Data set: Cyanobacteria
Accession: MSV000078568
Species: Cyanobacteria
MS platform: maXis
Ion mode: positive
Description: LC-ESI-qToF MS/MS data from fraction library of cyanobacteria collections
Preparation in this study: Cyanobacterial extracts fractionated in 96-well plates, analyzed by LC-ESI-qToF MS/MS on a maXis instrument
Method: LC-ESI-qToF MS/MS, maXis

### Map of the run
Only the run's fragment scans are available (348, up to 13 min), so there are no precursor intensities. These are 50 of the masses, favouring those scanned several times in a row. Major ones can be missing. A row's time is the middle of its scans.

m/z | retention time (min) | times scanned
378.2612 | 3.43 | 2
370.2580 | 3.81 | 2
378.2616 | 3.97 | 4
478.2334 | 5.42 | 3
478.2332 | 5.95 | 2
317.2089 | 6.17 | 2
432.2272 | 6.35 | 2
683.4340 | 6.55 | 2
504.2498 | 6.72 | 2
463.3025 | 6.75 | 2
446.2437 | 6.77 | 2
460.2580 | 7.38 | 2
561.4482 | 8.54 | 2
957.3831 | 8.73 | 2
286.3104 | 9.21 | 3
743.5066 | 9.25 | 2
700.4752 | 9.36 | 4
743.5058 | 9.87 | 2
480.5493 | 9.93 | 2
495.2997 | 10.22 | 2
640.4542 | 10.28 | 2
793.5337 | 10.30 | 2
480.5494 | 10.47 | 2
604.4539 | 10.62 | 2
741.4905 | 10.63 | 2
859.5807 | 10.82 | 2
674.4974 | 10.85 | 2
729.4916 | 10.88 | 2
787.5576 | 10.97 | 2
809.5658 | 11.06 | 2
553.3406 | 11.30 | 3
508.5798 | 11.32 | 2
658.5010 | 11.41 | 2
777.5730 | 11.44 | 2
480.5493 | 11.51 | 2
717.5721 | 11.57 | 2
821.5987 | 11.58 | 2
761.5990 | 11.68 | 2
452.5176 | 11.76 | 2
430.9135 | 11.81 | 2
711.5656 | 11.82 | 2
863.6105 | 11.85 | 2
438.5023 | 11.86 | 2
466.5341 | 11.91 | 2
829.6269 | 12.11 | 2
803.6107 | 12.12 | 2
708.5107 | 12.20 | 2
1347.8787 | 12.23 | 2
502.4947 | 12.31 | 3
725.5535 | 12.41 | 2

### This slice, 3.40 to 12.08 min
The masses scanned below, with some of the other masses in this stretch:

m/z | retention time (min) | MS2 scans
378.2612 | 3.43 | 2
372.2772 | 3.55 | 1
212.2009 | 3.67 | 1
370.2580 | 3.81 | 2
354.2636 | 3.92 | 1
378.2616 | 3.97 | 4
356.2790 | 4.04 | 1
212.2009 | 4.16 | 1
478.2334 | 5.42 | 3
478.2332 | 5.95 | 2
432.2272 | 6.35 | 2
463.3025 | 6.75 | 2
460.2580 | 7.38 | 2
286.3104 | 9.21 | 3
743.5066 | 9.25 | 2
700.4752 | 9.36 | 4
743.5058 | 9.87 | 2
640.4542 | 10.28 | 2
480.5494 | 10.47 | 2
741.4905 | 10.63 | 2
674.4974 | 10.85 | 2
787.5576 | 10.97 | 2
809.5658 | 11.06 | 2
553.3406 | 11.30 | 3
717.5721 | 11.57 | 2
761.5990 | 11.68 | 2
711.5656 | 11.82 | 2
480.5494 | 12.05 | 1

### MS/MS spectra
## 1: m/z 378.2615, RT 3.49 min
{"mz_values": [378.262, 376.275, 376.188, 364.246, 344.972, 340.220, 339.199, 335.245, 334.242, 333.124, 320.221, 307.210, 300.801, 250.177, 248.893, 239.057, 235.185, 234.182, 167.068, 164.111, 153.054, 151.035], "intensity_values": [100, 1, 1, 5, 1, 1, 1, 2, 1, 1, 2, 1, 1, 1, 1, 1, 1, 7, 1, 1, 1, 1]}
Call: Ion formula probably C22H36NO4+. This ion alone may not settle the call. (p = 0.64).
Assigned peaks:
m/z 378.262 C22H36NO4+ precursor
m/z 364.246 C21H34NO4+ loss of CH2
m/z 320.221 C19H30NO3+ loss of C3H6O
m/z 250.177 C15H24NO2+ loss of C7H12O2
m/z 153.054 C8H9O3+

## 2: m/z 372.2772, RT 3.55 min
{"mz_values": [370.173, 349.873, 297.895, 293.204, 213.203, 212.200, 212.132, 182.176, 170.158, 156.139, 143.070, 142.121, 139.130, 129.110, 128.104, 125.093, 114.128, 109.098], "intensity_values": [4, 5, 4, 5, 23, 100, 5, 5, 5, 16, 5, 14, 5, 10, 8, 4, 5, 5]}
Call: Ion formula probably C20H38NO5+. This scan alone may not settle the call. (p = 0.78).
Assigned peaks:
m/z 212.200 C13H26NO+ loss of C7H12O4
m/z 156.139 C9H18NO+
m/z 143.070 C7H11O3+
m/z 142.121 C8H16NO+
m/z 114.128 C7H16N+

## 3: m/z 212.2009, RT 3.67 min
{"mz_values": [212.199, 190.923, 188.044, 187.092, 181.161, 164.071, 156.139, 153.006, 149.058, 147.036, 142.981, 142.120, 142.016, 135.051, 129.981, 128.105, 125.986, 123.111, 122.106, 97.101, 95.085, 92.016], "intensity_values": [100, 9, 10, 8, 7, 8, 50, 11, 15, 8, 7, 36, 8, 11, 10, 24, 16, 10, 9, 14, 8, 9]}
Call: Ion formula probably C13H26NO+.

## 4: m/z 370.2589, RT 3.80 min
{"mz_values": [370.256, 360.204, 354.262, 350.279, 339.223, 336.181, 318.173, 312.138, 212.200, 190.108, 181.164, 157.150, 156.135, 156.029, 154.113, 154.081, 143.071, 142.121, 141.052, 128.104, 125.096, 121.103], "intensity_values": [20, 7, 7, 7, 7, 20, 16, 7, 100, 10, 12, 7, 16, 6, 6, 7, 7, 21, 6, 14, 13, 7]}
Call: Ion formula probably C20H36NO5+. This ion alone may not settle the call. (p = 0.52).
Assigned peaks:
m/z 370.256 C20H36NO5+ precursor
m/z 212.200 C13H26NO+ loss of C7H10O4
m/z 190.108 C8H16NO4+ loss of C12H20O
m/z 156.029 C6H6NO4+
m/z 143.071 C7H11O3+
m/z 125.096 C8H13O+

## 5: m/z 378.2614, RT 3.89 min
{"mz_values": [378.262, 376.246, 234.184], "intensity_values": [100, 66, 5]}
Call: Ion formula probably C20H37NNaO4+.

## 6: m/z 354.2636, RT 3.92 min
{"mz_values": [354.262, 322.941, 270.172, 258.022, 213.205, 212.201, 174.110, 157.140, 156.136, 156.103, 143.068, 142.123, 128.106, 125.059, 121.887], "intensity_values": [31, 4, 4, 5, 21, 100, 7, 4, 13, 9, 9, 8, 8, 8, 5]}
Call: Ion formula probably C20H36NO4+. (p = 0.83).
Assigned peaks:
m/z 354.262 C20H36NO4+ precursor
m/z 270.172 C14H24NO4+ loss of C6H12
m/z 212.201 C13H26NO+ loss of C7H10O3
m/z 156.136 C9H18NO+ loss of C11H18O3
m/z 156.103 C8H14NO2+ loss of C12H22O2
m/z 142.123 C8H16NO+
m/z 128.106 C7H14NO+
m/z 125.059 C7H9O2+

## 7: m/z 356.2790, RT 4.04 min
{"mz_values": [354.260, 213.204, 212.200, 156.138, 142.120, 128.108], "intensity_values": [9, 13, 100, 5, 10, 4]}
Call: Ion formula probably C20H38NO4+. (p = 0.86).
Assigned peaks:
m/z 212.200 C13H26NO+ loss of C7H12O3
m/z 156.138 C9H18NO+
m/z 128.108 C7H14NO+

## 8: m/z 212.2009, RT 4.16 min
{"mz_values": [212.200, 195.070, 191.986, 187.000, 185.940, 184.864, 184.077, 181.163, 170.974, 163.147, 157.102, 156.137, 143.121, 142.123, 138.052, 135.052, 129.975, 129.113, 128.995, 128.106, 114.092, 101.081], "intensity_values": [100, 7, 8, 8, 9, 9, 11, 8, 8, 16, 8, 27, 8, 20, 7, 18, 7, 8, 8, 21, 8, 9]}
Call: Ion formula probably C13H26NO+.

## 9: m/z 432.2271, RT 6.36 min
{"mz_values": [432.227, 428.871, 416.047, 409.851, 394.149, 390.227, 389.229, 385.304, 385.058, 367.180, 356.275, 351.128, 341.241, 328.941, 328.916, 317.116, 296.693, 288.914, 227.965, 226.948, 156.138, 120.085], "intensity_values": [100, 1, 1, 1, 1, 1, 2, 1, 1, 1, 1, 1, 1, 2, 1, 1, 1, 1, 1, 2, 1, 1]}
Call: Ion formula probably C23H36ClNNaO3+. This ion alone may not settle the call.

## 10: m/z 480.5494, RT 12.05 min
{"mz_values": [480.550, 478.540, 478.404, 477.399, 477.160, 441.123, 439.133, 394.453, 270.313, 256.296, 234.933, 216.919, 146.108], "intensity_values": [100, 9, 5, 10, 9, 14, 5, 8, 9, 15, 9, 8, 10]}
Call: Ion formula probably C33H70N+. This scan alone may not settle the call.

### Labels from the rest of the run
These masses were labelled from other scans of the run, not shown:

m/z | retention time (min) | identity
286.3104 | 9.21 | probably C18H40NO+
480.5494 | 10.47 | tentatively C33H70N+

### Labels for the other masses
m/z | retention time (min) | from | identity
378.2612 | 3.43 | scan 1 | tentatively C22H36NO4+
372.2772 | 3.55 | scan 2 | tentatively C20H38NO5+
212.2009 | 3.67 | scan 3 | tentatively C13H26NO+
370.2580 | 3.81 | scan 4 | tentatively C20H36NO5+
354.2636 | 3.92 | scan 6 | tentatively C20H36NO4+
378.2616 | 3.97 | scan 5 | tentatively C20H37NNaO4+
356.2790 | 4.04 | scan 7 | tentatively C20H38NO4+
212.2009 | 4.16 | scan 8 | tentatively C13H26NO+
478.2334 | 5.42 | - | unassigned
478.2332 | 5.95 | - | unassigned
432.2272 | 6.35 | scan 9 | tentatively C23H36ClNNaO3+
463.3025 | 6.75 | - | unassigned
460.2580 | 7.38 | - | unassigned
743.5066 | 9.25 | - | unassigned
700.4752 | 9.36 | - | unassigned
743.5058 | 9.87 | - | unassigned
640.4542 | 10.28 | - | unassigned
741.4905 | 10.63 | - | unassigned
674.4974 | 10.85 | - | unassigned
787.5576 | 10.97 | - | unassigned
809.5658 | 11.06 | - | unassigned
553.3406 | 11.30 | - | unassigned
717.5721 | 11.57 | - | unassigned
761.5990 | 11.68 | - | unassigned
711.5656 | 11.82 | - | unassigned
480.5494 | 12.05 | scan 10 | tentatively C33H70N+